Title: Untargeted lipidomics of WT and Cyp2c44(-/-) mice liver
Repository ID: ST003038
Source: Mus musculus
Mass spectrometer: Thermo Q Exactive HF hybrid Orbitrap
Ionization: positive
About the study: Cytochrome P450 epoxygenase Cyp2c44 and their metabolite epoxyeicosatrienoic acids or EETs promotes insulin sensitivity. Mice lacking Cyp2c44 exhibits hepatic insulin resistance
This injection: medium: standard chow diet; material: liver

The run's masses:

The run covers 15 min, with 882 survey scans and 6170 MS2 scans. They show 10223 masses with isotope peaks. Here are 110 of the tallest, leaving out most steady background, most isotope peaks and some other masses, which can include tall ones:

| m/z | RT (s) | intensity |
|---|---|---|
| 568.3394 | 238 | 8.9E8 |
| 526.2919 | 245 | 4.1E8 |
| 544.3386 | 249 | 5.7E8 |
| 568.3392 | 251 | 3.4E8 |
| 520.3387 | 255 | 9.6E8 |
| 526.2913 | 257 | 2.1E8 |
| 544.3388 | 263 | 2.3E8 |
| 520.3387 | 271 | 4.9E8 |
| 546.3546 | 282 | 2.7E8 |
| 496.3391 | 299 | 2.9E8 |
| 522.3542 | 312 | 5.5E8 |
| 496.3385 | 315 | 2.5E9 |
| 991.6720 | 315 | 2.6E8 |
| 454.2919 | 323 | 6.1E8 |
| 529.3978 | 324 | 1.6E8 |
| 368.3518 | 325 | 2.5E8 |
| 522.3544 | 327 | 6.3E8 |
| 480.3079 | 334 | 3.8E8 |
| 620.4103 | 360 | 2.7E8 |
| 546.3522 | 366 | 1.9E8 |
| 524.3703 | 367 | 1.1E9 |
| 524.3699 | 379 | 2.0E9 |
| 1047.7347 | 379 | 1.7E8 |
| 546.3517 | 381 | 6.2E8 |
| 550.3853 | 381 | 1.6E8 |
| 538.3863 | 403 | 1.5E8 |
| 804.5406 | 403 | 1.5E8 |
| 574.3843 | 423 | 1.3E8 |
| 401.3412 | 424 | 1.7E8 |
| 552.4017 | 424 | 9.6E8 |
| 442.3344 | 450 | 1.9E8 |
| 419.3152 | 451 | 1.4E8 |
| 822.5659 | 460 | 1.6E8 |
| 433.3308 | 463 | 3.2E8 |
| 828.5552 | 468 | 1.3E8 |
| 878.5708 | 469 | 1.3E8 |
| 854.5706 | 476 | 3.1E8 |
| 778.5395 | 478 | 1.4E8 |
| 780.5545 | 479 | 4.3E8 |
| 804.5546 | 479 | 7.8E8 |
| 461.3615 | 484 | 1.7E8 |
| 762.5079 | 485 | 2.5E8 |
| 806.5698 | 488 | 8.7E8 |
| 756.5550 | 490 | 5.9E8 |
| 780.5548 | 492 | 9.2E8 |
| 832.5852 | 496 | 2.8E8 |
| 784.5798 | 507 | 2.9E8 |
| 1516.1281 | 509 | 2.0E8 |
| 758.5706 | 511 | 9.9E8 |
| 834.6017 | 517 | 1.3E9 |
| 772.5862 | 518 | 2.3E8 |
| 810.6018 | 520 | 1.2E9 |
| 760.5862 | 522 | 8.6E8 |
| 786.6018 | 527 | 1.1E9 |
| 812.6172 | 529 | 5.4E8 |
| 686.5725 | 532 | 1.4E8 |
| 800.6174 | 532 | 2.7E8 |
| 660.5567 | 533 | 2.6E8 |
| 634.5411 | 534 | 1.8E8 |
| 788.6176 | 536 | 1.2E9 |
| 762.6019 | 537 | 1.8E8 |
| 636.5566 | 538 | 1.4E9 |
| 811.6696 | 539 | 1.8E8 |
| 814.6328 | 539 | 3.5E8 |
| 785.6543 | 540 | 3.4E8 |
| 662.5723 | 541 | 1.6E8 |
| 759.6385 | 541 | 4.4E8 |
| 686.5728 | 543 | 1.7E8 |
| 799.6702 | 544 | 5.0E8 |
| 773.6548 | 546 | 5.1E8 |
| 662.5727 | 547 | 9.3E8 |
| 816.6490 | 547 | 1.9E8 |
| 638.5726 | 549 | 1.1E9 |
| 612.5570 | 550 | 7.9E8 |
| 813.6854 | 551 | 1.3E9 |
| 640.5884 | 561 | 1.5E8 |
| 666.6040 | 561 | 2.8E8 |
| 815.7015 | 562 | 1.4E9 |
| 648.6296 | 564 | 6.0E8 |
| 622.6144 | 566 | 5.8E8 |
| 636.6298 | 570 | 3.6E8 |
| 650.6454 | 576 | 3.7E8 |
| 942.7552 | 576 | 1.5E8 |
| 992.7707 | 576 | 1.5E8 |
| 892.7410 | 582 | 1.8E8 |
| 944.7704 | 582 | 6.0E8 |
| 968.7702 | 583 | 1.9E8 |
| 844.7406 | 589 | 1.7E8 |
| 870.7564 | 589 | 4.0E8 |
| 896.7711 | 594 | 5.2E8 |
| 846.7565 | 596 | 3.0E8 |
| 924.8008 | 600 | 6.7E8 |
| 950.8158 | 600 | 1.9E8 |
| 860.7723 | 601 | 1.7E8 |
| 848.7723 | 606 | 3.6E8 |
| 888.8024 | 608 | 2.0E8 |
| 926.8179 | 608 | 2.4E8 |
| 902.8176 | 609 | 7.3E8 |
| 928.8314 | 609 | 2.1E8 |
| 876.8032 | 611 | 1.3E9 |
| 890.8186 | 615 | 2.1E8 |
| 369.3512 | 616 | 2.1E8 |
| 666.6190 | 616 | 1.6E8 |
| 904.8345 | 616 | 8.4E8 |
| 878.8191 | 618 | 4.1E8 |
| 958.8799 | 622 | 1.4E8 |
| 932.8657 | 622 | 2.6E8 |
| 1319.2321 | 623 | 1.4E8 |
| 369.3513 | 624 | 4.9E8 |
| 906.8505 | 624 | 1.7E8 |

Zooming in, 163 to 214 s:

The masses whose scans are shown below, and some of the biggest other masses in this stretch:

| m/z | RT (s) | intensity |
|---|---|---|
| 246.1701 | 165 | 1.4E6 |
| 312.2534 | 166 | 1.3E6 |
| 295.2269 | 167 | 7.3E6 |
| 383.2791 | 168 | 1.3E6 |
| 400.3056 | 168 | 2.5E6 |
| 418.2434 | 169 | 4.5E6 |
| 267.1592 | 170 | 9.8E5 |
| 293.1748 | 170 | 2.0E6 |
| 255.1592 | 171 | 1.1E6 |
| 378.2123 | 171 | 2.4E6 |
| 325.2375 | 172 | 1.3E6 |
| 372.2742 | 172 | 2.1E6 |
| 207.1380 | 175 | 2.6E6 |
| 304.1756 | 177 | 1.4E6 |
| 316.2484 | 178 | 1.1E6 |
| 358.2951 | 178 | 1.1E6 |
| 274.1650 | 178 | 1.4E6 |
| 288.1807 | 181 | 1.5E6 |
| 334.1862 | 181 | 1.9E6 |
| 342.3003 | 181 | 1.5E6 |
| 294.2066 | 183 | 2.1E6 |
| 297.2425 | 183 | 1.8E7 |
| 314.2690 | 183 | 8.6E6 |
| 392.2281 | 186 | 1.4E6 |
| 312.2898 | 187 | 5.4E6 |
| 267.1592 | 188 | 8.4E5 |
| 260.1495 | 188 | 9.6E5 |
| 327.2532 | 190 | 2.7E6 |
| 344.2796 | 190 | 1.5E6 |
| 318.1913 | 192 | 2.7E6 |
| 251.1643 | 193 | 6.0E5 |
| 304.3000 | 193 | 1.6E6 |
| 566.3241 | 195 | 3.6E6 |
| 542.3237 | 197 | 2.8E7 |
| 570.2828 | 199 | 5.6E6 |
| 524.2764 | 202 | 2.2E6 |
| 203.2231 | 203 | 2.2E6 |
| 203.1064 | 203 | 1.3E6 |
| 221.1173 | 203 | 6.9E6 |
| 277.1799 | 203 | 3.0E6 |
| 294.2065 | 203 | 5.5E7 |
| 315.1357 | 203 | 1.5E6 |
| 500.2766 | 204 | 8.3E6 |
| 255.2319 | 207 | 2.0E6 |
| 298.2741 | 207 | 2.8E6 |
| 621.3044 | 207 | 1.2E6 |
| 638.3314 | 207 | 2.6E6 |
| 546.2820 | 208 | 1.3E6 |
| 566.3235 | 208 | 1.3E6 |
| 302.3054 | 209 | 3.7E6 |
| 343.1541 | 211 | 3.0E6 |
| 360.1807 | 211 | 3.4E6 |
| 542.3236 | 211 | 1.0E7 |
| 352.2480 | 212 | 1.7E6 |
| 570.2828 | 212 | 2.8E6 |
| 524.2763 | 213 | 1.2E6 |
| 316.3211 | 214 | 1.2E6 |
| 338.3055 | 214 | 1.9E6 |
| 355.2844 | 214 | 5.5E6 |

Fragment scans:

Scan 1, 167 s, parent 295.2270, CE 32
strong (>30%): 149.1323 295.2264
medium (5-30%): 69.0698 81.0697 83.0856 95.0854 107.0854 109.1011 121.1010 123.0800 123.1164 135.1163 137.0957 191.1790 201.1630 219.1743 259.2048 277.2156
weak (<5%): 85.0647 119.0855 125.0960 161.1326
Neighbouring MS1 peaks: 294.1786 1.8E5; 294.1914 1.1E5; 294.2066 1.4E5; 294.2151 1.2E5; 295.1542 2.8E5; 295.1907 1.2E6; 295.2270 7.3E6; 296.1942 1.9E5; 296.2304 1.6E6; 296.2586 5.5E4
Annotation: Composition C18H31O3+; not identified further. Confidence 0.99.
Peak formulas, by exact mass:
  295.2264: C18H31O3+ (precursor)
  277.2156: C18H29O2+ (loss of H2O)
  259.2048: C18H27O+ (loss of 2 H2O)
  219.1743: C15H23O+ (loss of C3H8O2)
  201.1630: C15H21+
  191.1790: C14H23+
  161.1326: C12H17+
  149.1323: C11H17+
  137.0957: C9H13O+
  135.1163: C10H15+
  125.0960: C8H13O+
  119.0855: C9H11+
  109.1011: C8H13+
  107.0854: C8H11+
  95.0854: C7H11+
  85.0647: C5H9O+
  83.0856: C6H11+
  81.0697: C6H9+
  69.0698: C5H9+

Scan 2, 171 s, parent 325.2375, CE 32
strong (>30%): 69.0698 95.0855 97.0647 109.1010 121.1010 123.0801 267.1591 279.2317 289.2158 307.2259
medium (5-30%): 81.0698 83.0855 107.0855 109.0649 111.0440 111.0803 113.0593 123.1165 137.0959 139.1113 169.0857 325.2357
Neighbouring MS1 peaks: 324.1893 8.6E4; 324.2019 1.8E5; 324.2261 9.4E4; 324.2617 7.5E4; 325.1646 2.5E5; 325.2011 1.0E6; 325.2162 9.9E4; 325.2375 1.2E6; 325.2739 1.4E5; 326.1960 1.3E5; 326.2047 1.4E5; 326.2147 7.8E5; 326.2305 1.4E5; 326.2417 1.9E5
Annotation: Composition C19H33O4+; not identified further. Confidence 0.98.
Peak formulas, by exact mass:
  325.2357: C19H33O4+ (precursor)
  307.2259: C19H31O3+ (loss of H2O)
  289.2158: C19H29O2+ (loss of 2 H2O)
  279.2317: C18H31O2+ (loss of CH2O2)
  267.1591: C15H23O4+ (loss of C4H10)
  169.0857: C9H13O3+
  139.1113: C9H15O+
  137.0959: C9H13O+
  113.0593: C6H9O2+
  111.0803: C7H11O+
  111.0440: C6H7O2+
  109.1010: C8H13+
  109.0649: C7H9O+
  107.0855: C8H11+
  97.0647: C6H9O+
  95.0855: C7H11+
  83.0855: C6H11+
  81.0698: C6H9+
  69.0698: C5H9+

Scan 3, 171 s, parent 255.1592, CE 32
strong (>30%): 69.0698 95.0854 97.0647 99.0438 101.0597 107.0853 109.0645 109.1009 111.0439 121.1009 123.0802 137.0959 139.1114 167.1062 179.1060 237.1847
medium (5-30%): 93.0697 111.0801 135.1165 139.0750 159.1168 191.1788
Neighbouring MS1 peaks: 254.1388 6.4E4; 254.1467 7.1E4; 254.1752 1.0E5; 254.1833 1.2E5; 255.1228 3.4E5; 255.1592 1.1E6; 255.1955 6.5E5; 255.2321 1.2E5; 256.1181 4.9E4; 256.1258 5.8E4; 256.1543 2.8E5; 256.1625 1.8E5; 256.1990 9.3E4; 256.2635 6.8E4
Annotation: Composition C14H23O4+; not identified further. Confidence 0.97.
Peak formulas, by exact mass:
  179.1060: C11H15O2+ (loss of C3H8O2)
  167.1062: C10H15O2+ (loss of C4H8O2)
  159.1168: C12H15+
  139.1114: C9H15O+
  139.0750: C8H11O2+
  137.0959: C9H13O+
  135.1165: C10H15+
  111.0801: C7H11O+
  111.0439: C6H7O2+
  109.1009: C8H13+
  109.0645: C7H9O+
  107.0853: C8H11+
  101.0597: C5H9O2+
  99.0438: C5H7O2+
  97.0647: C6H9O+
  95.0854: C7H11+
  93.0697: C7H9+
  69.0698: C5H9+

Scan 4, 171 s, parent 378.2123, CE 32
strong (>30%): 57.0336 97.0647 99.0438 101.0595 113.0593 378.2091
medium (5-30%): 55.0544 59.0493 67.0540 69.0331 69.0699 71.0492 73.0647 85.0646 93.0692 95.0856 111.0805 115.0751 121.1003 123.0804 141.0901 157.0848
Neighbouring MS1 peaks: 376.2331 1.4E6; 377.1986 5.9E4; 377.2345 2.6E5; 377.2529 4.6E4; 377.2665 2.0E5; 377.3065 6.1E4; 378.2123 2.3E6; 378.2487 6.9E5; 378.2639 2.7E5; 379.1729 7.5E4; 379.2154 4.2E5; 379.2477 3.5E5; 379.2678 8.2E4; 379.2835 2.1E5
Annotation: Composition C17H32NO8+; not identified further. Confidence 0.95.
Ranked candidates for C17H28O8 [M+NH4]+:
  C(OCC(COCC1CO1)(COCC1CO1)COCC1CO1)C1CO1, p=0.13
  none of these, p=0.87
Peak formulas, by exact mass:
  378.2091: C17H32NO8+ (precursor)
  157.0848: C8H13O3+
  141.0901: C8H13O2+
  115.0751: C6H11O2+
  113.0593: C6H9O2+
  111.0805: C7H11O+
  101.0595: C5H9O2+
  99.0438: C5H7O2+
  97.0647: C6H9O+
  95.0856: C7H11+
  93.0692: C7H9+
  85.0646: C5H9O+
  73.0647: C4H9O+
  71.0492: C4H7O+
  69.0699: C5H9+
  69.0331: C4H5O+
  67.0540: C5H7+
  59.0493: C3H7O+
  57.0336: C3H5O+
  55.0544: C4H7+

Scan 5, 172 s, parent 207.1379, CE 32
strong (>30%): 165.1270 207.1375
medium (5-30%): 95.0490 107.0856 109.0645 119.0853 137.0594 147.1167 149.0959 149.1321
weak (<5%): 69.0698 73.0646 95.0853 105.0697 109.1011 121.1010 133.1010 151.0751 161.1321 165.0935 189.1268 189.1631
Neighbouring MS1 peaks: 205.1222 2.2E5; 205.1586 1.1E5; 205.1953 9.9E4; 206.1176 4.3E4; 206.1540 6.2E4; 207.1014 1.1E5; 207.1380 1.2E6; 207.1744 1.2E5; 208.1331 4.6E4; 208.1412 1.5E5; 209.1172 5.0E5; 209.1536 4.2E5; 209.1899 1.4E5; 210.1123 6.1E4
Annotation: Composition C13H19O2+; not identified further. Confidence 1.00.
Peak formulas, by exact mass:
  207.1375: C13H19O2+ (precursor)
  189.1268: C13H17O+ (loss of H2O)
  165.1270: C11H17O+ (loss of C2H2O)
  151.0751: C9H11O2+ (loss of C4H8)
  149.1321: C11H17+ (loss of C2H2O2)
  149.0959: C10H13O+ (loss of C3H6O)
  147.1167: C11H15+ (loss of C2H4O2)
  137.0594: C8H9O2+ (loss of C5H10)
  133.1010: C10H13+ (loss of C3H6O2)
  119.0853: C9H11+ (loss of C4H8O2)
  109.0645: C7H9O+ (loss of C6H10O)
  107.0856: C8H11+
  95.0853: C7H11+
  95.0490: C6H7O+
  73.0646: C4H9O+

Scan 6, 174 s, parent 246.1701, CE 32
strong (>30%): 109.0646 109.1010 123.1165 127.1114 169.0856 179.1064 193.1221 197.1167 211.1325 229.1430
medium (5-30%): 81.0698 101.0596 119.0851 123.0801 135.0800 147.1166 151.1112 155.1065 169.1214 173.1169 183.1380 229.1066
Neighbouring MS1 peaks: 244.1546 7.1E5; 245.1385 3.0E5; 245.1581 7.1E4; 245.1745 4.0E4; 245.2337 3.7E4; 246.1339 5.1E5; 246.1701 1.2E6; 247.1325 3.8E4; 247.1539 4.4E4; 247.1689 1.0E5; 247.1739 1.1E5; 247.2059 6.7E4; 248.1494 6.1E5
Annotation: Composition C12H24NO4+; not identified further. Confidence 1.00.
Peak formulas, by exact mass:
  229.1430: C12H21O4+ (loss of NH3)
  211.1325: C12H19O3+ (loss of H2O + NH3)
  197.1167: C11H17O3+
  193.1221: C12H17O2+ (loss of 2 H2O + NH3)
  183.1380: C11H19O2+ (loss of CH5NO2)
  179.1064: C11H15O2+
  173.1169: C9H17O3+ (loss of C3H7NO)
  169.1214: C10H17O2+ (loss of C2H7NO2)
  169.0856: C9H13O3+
  155.1065: C9H15O2+ (loss of C3H9NO2)
  151.1112: C10H15O+
  147.1166: C11H15+
  135.0800: C9H11O+
  127.1114: C8H15O+
  119.0851: C9H11+
  109.1010: C8H13+
  109.0646: C7H9O+
  101.0596: C5H9O2+
  81.0698: C6H9+

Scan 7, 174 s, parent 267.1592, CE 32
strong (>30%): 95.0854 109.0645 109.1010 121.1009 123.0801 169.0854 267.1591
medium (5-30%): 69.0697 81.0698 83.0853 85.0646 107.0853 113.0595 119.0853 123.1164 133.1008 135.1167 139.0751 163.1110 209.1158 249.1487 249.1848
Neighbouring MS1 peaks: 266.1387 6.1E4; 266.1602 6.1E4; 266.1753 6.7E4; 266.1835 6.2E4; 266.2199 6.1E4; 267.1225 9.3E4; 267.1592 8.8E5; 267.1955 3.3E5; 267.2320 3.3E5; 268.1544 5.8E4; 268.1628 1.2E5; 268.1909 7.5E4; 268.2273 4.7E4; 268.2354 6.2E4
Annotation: Composition C15H23O4+; not identified further. Confidence 1.00.
Peak formulas, by exact mass:
  267.1591: C15H23O4+ (precursor)
  249.1487: C15H21O3+ (loss of H2O)
  209.1158: C12H17O3+ (loss of C3H6O)
  169.0854: C9H13O3+ (loss of C6H10O)
  163.1110: C11H15O+
  139.0751: C8H11O2+
  135.1167: C10H15+
  133.1008: C10H13+
  119.0853: C9H11+
  113.0595: C6H9O2+
  109.1010: C8H13+
  109.0645: C7H9O+
  107.0853: C8H11+
  95.0854: C7H11+
  85.0646: C5H9O+
  83.0853: C6H11+
  81.0698: C6H9+
  69.0697: C5H9+

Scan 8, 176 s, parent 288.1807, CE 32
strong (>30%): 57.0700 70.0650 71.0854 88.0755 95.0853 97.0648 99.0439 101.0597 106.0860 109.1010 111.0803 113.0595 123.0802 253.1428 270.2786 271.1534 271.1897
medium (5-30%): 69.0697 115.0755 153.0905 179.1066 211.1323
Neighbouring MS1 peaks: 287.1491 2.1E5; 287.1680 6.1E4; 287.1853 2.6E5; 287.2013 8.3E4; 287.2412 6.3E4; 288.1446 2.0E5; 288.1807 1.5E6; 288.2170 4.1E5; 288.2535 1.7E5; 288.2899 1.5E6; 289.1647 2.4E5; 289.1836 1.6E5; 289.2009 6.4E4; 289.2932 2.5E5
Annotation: Composition C14H26NO5+; not identified further. Confidence 0.97.
Peak formulas, by exact mass:
  271.1534: C14H23O5+ (loss of NH3)
  253.1428: C14H21O4+ (loss of H2O + NH3)
  211.1323: C12H19O3+ (loss of C2H7NO2)
  179.1066: C11H15O2+
  153.0905: C9H13O2+
  115.0755: C6H11O2+
  113.0595: C6H9O2+
  111.0803: C7H11O+
  109.1010: C8H13+
  101.0597: C5H9O2+
  99.0439: C5H7O2+
  97.0648: C6H9O+
  95.0853: C7H11+
  71.0854: C5H11+
  69.0697: C5H9+
  57.0700: C4H9+

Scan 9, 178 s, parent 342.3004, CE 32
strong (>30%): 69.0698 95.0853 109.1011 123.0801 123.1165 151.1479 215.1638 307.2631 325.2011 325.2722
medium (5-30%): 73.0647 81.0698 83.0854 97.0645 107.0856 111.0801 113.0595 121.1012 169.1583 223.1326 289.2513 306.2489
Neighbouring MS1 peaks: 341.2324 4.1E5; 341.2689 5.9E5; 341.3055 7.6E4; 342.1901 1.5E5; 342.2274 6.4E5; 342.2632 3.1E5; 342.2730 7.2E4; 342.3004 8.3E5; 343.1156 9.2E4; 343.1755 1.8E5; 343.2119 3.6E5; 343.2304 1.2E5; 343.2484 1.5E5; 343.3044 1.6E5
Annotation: C20H40NO3+; most likely C20H36O3 as [M+NH4]+. No structure assigned. Confidence 0.91.
Peak formulas, by exact mass:
  325.2722: C20H37O3+ (loss of NH3)
  307.2631: C20H35O2+ (loss of H2O + NH3)
  289.2513: C20H33O+ (loss of 2 H2O + NH3)
  215.1638: C12H23O3+
  169.1583: C11H21O+
  151.1479: C11H19+
  113.0595: C6H9O2+
  111.0801: C7H11O+
  109.1011: C8H13+
  107.0856: C8H11+
  97.0645: C6H9O+
  95.0853: C7H11+
  83.0854: C6H11+
  81.0698: C6H9+
  73.0647: C4H9O+
  69.0698: C5H9+

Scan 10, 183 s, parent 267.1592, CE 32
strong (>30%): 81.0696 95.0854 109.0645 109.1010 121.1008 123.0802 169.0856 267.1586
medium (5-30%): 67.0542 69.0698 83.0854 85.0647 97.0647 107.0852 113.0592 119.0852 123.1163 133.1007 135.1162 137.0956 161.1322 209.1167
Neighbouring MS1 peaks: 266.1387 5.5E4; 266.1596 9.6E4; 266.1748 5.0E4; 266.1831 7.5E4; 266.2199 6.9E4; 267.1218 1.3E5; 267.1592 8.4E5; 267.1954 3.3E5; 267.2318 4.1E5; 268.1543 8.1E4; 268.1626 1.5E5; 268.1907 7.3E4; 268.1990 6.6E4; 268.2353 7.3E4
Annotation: Composition C15H23O4+; not identified further. Confidence 1.00.
Peak formulas, by exact mass:
  267.1586: C15H23O4+ (precursor)
  209.1167: C12H17O3+ (loss of C3H6O)
  169.0856: C9H13O3+ (loss of C6H10O)
  161.1322: C12H17+
  137.0956: C9H13O+
  135.1162: C10H15+
  133.1007: C10H13+
  119.0852: C9H11+
  113.0592: C6H9O2+
  109.1010: C8H13+
  109.0645: C7H9O+
  107.0852: C8H11+
  97.0647: C6H9O+
  95.0854: C7H11+
  85.0647: C5H9O+
  83.0854: C6H11+
  81.0696: C6H9+
  69.0698: C5H9+
  67.0542: C5H7+

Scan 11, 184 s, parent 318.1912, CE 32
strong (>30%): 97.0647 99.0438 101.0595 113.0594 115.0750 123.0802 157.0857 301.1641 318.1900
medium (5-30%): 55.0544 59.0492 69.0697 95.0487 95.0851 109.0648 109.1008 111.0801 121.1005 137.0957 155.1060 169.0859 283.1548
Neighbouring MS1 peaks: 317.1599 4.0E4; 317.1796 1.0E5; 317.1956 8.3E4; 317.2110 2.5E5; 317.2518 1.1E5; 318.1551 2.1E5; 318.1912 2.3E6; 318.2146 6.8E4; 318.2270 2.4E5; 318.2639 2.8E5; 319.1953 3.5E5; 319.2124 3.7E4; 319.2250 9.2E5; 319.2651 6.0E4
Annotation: Composition C15H28NO6+; not identified further. Confidence 0.98.
Peak formulas, by exact mass:
  318.1900: C15H28NO6+ (precursor)
  301.1641: C15H25O6+ (loss of NH3)
  283.1548: C15H23O5+ (loss of H2O + NH3)
  169.0859: C9H13O3+
  157.0857: C8H13O3+
  155.1060: C9H15O2+
  137.0957: C9H13O+
  115.0750: C6H11O2+
  113.0594: C6H9O2+
  111.0801: C7H11O+
  109.1008: C8H13+
  109.0648: C7H9O+
  101.0595: C5H9O2+
  99.0438: C5H7O2+
  97.0647: C6H9O+
  95.0851: C7H11+
  95.0487: C6H7O+
  69.0697: C5H9+
  59.0492: C3H7O+
  55.0544: C4H7+

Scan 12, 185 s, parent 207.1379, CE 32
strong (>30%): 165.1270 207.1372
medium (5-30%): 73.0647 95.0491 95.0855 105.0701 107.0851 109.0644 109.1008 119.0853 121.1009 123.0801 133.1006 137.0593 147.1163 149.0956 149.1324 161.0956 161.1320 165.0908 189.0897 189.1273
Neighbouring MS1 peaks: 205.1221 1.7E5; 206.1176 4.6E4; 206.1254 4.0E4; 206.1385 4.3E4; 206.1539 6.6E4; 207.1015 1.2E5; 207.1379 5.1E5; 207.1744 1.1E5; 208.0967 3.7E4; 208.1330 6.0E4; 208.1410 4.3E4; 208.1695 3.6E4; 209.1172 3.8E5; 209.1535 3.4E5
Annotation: Composition C13H19O2+; not identified further. Confidence 1.00.
Ranked candidates for C13H18O2 [M+H]+:
  4-Oxo-b-ionone, CC(=O)C=CC1=C(C)C(=O)CCC1(C)C, p=0.11
  3,5,5-trimethyl-4-[(E)-3-oxobut-1-enyl]cyclohex-2-en-1-one, CC(=O)C=CC1C(C)=CC(=O)CC1(C)C, p=0.06
  none of these, p=0.83
Peak formulas, by exact mass:
  207.1372: C13H19O2+ (precursor)
  189.1273: C13H17O+ (loss of H2O)
  165.1270: C11H17O+ (loss of C2H2O)
  165.0908: C10H13O2+ (loss of C3H6)
  161.1320: C12H17+ (loss of CH2O2)
  161.0956: C11H13O+ (loss of C2H6O)
  149.1324: C11H17+ (loss of C2H2O2)
  149.0956: C10H13O+ (loss of C3H6O)
  147.1163: C11H15+ (loss of C2H4O2)
  137.0593: C8H9O2+ (loss of C5H10)
  133.1006: C10H13+ (loss of C3H6O2)
  119.0853: C9H11+ (loss of C4H8O2)
  109.1008: C8H13+ (loss of C5H6O2)
  109.0644: C7H9O+ (loss of C6H10O)
  107.0851: C8H11+
  105.0701: C8H9+
  95.0855: C7H11+
  95.0491: C6H7O+
  73.0647: C4H9O+

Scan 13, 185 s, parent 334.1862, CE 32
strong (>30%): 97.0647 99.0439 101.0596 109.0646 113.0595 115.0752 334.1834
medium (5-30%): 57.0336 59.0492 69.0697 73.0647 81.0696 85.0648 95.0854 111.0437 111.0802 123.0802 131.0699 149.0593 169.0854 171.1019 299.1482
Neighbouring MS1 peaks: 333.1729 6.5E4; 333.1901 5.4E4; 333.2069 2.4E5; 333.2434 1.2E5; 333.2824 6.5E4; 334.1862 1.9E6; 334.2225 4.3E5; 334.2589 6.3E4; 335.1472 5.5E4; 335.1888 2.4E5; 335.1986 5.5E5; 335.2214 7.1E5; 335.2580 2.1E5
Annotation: C15H28NO7+; most likely C15H24O7 as [M+NH4]+. No structure assigned. Confidence 0.90.
Peak formulas, by exact mass:
  334.1834: C15H28NO7+ (precursor)
  299.1482: C15H23O6+ (loss of H2O + NH3)
  171.1019: C9H15O3+
  169.0854: C9H13O3+
  149.0593: C9H9O2+
  131.0699: C6H11O3+
  115.0752: C6H11O2+
  113.0595: C6H9O2+
  111.0802: C7H11O+
  111.0437: C6H7O2+
  109.0646: C7H9O+
  101.0596: C5H9O2+
  99.0439: C5H7O2+
  97.0647: C6H9O+
  95.0854: C7H11+
  85.0648: C5H9O+
  81.0696: C6H9+
  73.0647: C4H9O+
  69.0697: C5H9+
  59.0492: C3H7O+
  57.0336: C3H5O+

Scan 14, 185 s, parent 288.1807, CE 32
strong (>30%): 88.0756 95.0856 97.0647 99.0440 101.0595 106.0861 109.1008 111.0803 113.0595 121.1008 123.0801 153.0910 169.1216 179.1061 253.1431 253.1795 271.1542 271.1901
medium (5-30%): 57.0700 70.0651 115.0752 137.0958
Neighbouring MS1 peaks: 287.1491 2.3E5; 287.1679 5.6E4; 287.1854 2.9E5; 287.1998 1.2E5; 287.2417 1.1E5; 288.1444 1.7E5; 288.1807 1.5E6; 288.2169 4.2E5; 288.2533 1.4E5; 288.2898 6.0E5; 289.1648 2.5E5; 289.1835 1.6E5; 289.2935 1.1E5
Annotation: Composition C14H26NO5+; not identified further. Confidence 0.96.
Peak formulas, by exact mass:
  271.1542: C14H23O5+ (loss of NH3)
  253.1431: C14H21O4+ (loss of H2O + NH3)
  179.1061: C11H15O2+
  169.1216: C10H17O2+
  153.0910: C9H13O2+
  137.0958: C9H13O+
  115.0752: C6H11O2+
  113.0595: C6H9O2+
  111.0803: C7H11O+
  109.1008: C8H13+
  101.0595: C5H9O2+
  99.0440: C5H7O2+
  97.0647: C6H9O+
  95.0856: C7H11+
  57.0700: C4H9+

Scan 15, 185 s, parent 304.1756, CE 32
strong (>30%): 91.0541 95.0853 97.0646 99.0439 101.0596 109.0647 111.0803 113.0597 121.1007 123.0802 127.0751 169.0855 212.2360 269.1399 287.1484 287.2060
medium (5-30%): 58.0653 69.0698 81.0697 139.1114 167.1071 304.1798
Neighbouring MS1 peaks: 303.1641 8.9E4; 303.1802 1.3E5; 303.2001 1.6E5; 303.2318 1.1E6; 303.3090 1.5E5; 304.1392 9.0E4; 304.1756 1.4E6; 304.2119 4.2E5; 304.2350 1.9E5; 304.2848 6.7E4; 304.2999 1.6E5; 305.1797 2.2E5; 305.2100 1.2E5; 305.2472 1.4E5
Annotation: Ion formula probably C14H26NO6+. Confidence 0.89.
Peak formulas, by exact mass:
  287.1484: C14H23O6+ (loss of NH3)
  169.0855: C9H13O3+
  167.1071: C10H15O2+
  139.1114: C9H15O+
  127.0751: C7H11O2+
  113.0597: C6H9O2+
  111.0803: C7H11O+
  109.0647: C7H9O+
  101.0596: C5H9O2+
  99.0439: C5H7O2+
  97.0646: C6H9O+
  95.0853: C7H11+
  91.0541: C7H7+
  81.0697: C6H9+
  69.0698: C5H9+

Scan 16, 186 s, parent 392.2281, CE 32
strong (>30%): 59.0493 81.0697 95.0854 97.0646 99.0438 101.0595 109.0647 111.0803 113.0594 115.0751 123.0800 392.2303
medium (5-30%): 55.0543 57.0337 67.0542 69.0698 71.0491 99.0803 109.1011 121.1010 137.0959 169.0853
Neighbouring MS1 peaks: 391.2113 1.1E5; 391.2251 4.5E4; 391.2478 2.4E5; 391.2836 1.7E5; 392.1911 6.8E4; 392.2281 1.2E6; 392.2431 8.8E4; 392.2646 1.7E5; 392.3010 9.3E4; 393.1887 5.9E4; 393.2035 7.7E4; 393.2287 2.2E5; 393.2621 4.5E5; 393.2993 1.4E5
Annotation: C18H34NO8+; most likely C18H30O8 as [M+NH4]+. No structure assigned. Confidence 0.96.
Peak formulas, by exact mass:
  392.2303: C18H34NO8+ (precursor)
  169.0853: C9H13O3+
  137.0959: C9H13O+
  115.0751: C6H11O2+
  113.0594: C6H9O2+
  111.0803: C7H11O+
  109.1011: C8H13+
  109.0647: C7H9O+
  101.0595: C5H9O2+
  99.0803: C6H11O+
  99.0438: C5H7O2+
  97.0646: C6H9O+
  95.0854: C7H11+
  81.0697: C6H9+
  71.0491: C4H7O+
  69.0698: C5H9+
  67.0542: C5H7+
  59.0493: C3H7O+
  57.0337: C3H5O+
  55.0543: C4H7+

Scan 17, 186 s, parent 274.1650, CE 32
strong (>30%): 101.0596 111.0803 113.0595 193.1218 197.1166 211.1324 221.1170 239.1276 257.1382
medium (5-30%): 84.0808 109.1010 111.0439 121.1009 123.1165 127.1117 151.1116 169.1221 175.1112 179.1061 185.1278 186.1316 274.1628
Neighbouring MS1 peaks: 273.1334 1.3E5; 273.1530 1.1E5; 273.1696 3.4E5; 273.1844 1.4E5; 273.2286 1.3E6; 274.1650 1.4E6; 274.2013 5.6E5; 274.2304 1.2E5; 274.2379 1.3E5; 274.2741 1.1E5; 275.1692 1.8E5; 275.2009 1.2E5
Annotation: Composition C13H24NO5+; not identified further. Confidence 0.99.
Peak formulas, by exact mass:
  274.1628: C13H24NO5+ (precursor)
  257.1382: C13H21O5+ (loss of NH3)
  239.1276: C13H19O4+ (loss of H2O + NH3)
  221.1170: C13H17O3+ (loss of 2 H2O + NH3)
  211.1324: C12H19O3+ (loss of CH5NO2)
  197.1166: C11H17O3+ (loss of C2H7NO2)
  193.1218: C12H17O2+
  179.1061: C11H15O2+
  175.1112: C12H15O+
  169.1221: C10H17O2+
  151.1116: C10H15O+
  127.1117: C8H15O+
  113.0595: C6H9O2+
  111.0803: C7H11O+
  111.0439: C6H7O2+
  109.1010: C8H13+
  101.0596: C5H9O2+

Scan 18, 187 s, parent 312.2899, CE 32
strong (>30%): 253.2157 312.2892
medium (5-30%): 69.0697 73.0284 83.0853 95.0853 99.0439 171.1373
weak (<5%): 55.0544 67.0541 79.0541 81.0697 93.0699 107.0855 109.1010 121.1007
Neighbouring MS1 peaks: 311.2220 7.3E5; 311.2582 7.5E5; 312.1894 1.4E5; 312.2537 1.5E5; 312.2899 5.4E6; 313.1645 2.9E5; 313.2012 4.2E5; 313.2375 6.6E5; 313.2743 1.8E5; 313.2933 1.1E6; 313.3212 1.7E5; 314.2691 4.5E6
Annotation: C19H38NO2+; most likely C19H38NO2 as [M]+. No structure assigned. Confidence 0.92. Likely class: Organonitrogen compounds.
Peak formulas, by exact mass:
  312.2892: C19H38NO2+ (precursor)
  253.2157: C16H29O2+ (loss of C3H9N)
  171.1373: C10H19O2+
  109.1010: C8H13+
  99.0439: C5H7O2+
  95.0853: C7H11+
  83.0853: C6H11+
  81.0697: C6H9+
  73.0284: C3H5O2+
  69.0697: C5H9+
  67.0541: C5H7+

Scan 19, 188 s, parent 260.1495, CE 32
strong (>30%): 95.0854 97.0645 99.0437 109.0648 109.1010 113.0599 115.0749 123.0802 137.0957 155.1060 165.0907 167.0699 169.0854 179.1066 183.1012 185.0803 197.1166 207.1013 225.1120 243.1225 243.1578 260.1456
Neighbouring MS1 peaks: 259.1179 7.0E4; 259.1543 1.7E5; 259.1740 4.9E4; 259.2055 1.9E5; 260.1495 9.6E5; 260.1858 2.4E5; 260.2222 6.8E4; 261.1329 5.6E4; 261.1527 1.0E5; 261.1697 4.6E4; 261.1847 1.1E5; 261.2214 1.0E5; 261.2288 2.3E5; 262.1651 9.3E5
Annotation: Composition C12H22NO5+; not identified further. Confidence 1.00.
Peak formulas, by exact mass:
  243.1225: C12H19O5+ (loss of NH3)
  225.1120: C12H17O4+ (loss of H2O + NH3)
  207.1013: C12H15O3+ (loss of 2 H2O + NH3)
  197.1166: C11H17O3+ (loss of CH5NO2)
  185.0803: C9H13O4+ (loss of C3H9NO)
  183.1012: C10H15O3+ (loss of C2H7NO2)
  179.1066: C11H15O2+
  169.0854: C9H13O3+ (loss of C3H9NO2)
  167.0699: C9H11O3+
  165.0907: C10H13O2+
  155.1060: C9H15O2+
  137.0957: C9H13O+
  115.0749: C6H11O2+
  113.0599: C6H9O2+
  109.1010: C8H13+
  109.0648: C7H9O+
  99.0437: C5H7O2+
  97.0645: C6H9O+
  95.0854: C7H11+

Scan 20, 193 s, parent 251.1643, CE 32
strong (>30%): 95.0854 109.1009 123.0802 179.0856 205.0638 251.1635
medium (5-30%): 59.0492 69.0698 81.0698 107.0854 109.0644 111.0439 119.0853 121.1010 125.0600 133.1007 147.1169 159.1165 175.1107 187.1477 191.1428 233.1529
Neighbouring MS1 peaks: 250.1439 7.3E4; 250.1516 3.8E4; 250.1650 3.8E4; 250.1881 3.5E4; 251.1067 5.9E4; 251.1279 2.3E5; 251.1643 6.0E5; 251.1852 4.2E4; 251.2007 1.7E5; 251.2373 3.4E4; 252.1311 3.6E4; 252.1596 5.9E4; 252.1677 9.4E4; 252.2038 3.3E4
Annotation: C15H23O3+; most likely C15H22O3 as [M+H]+. No structure assigned. Confidence 0.82.
Peak formulas, by exact mass:
  251.1635: C15H23O3+ (precursor)
  233.1529: C15H21O2+ (loss of H2O)
  191.1428: C13H19O+ (loss of C2H4O2)
  187.1477: C14H19+ (loss of CH2O2 + H2O)
  175.1107: C12H15O+ (loss of C3H8O2)
  159.1165: C12H15+ (loss of C3H8O3)
  147.1169: C11H15+
  133.1007: C10H13+
  125.0600: C7H9O2+
  119.0853: C9H11+
  111.0439: C6H7O2+
  109.1009: C8H13+
  109.0644: C7H9O+
  107.0854: C8H11+
  95.0854: C7H11+
  81.0698: C6H9+
  69.0698: C5H9+
  59.0492: C3H7O+

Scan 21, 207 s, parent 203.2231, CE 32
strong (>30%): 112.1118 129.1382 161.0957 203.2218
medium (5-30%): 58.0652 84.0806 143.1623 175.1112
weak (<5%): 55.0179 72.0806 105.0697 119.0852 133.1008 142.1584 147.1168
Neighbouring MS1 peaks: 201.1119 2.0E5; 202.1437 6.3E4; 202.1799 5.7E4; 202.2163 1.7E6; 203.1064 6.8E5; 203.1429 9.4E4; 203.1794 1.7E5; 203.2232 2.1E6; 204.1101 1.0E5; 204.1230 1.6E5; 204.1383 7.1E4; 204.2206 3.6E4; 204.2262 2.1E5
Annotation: Ion formula probably C10H27N4+. The call may need more than this one scan.

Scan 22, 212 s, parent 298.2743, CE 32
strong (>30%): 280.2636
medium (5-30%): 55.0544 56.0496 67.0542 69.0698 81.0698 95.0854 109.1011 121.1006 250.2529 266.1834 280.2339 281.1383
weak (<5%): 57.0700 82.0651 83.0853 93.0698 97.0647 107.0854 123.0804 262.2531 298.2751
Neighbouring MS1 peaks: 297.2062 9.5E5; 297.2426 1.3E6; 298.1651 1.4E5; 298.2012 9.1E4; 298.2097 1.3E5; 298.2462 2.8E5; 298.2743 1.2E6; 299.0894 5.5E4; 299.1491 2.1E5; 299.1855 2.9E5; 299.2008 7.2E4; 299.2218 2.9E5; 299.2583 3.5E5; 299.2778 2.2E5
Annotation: Likely the lipid SPB 18:2;O2 (C18H35NO2, [M+H]+). Confidence 0.73.
Peak formulas, by exact mass:
  298.2751: C18H36NO2+ (precursor)
  280.2636: C18H34NO+ (loss of H2O)
  262.2531: C18H32N+ (loss of 2 H2O)
  250.2529: C17H32N+ (loss of CH4O2)
  109.1011: C8H13+
  95.0854: C7H11+
  83.0853: C6H11+
  81.0698: C6H9+
  69.0698: C5H9+
  67.0542: C5H7+
  56.0496: C3H6N+
  55.0544: C4H7+

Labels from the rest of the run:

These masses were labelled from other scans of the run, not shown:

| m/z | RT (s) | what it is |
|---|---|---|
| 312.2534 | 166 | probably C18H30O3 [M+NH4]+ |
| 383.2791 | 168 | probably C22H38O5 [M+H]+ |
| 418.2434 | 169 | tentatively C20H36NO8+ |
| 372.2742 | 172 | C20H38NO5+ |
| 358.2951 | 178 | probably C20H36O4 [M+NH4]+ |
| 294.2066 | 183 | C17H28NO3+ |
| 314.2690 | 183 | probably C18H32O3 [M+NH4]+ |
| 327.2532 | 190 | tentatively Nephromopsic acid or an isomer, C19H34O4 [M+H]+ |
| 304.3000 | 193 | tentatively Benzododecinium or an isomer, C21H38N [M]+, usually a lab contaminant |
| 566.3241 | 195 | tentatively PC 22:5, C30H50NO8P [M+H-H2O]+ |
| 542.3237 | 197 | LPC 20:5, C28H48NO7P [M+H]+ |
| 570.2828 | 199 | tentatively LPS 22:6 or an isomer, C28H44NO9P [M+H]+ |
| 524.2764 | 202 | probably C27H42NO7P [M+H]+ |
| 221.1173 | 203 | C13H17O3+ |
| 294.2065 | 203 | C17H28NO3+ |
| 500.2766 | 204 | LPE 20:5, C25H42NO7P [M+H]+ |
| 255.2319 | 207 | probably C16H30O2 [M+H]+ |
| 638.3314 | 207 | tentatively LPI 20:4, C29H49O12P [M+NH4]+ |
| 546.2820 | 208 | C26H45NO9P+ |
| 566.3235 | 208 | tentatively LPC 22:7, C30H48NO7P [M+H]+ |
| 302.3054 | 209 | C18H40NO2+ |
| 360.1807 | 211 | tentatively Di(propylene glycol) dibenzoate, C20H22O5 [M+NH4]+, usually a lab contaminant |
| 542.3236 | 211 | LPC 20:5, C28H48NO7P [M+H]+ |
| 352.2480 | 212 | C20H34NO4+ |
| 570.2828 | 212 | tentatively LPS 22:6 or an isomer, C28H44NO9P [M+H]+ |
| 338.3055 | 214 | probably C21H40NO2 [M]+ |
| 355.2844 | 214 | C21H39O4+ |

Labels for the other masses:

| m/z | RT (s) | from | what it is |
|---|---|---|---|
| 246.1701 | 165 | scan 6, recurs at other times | C12H24NO4+ (perhaps background, or a peak's tail) |
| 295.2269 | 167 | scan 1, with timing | probably [M+H]+ of the molecule that gives 312.2534 (C18H30O3) |
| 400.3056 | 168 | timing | probably [M+NH4]+ of the molecule that gives 383.2791 (C22H38O5) |
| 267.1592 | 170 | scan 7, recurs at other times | C15H23O4+ (perhaps background, or a peak's tail) |
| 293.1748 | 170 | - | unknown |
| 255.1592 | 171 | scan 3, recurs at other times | C14H23O4+ (perhaps background, or a peak's tail) |
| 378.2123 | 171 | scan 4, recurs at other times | C17H32NO8+ (perhaps background, or a peak's tail) |
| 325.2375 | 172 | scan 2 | C19H33O4+ |
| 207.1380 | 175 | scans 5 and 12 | C13H19O2+ |
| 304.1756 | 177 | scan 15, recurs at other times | tentatively C14H26NO6+ (perhaps background, or a peak's tail) |
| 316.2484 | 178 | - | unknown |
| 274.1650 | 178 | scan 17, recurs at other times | C13H24NO5+ (perhaps background, or a peak's tail) |
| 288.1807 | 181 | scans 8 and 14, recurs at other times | C14H26NO5+ (perhaps background, or a peak's tail) |
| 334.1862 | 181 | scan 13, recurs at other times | probably C15H24O7 [M+NH4]+ (perhaps background, or a peak's tail) |
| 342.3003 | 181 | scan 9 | probably C20H36O3 [M+NH4]+ |
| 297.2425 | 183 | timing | probably [M+H]+ of the molecule that gives 314.2690 (C18H32O3) |
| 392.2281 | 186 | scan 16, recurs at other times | probably C18H30O8 [M+NH4]+ (perhaps background, or a peak's tail) |
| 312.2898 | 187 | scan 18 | probably C19H38NO2 [M]+ |
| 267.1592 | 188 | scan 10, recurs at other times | C15H23O4+ (perhaps background, or a peak's tail) |
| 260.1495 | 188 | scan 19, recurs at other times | C12H22NO5+ (perhaps background, or a peak's tail) |
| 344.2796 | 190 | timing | probably [M+NH4]+ of the molecule that gives 327.2532 (tentatively Nephromopsic acid or an isomer) |
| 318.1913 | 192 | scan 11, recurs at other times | C15H28NO6+ (perhaps background, or a peak's tail) |
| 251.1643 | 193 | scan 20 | probably C15H22O3 [M+H]+ |
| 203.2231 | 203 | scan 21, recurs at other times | tentatively C10H27N4+ (perhaps background, or a peak's tail) |
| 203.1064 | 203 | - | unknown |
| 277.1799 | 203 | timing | probably [M+H]+ of the molecule that gives 294.2065 (C17H24O3) |
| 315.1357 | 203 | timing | probably [M+K]+ of the molecule that gives 294.2065 (C17H24O3) |
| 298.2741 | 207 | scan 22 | likely SPB 18:2;O2, C18H35NO2 [M+H]+ |
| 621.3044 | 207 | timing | probably [M+H]+ of the molecule that gives 638.3314 (tentatively LPI 20:4) |
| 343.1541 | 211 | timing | probably [M+H]+ of the molecule that gives 360.1807 (tentatively Di(propylene glycol) dibenzoate), usually a lab contaminant |
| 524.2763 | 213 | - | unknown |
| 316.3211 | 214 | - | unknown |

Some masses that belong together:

- At 166 s, 2 masses probably come from one molecule, C18H30O3: 312.2534 [M+NH4]+ and 295.2269 [M+H]+.
- At 168 s, 2 masses probably come from one molecule, C22H38O5: 383.2791 [M+H]+ and 400.3056 [M+NH4]+.
- At 183 s, 2 masses probably come from one molecule, C18H32O3: 314.2690 [M+NH4]+ and 297.2425 [M+H]+.
- At 190 s, 2 masses probably come from one molecule, tentatively Nephromopsic acid or an isomer (C19H34O4): 327.2532 [M+H]+ and 344.2796 [M+NH4]+.
- At 203 s, 3 masses probably come from one molecule, C17H24O3: 294.2065 [M+NH4]+, 277.1799 [M+H]+ and 315.1357 [M+K]+.
- At 207 s, 2 masses probably come from one molecule, tentatively LPI 20:4 (C29H49O12P): 638.3314 [M+NH4]+ and 621.3044 [M+H]+.
- At 211 s, 2 masses probably come from one molecule, tentatively Di(propylene glycol) dibenzoate (C20H22O5), usually a lab contaminant: 360.1807 [M+NH4]+ and 343.1541 [M+H]+.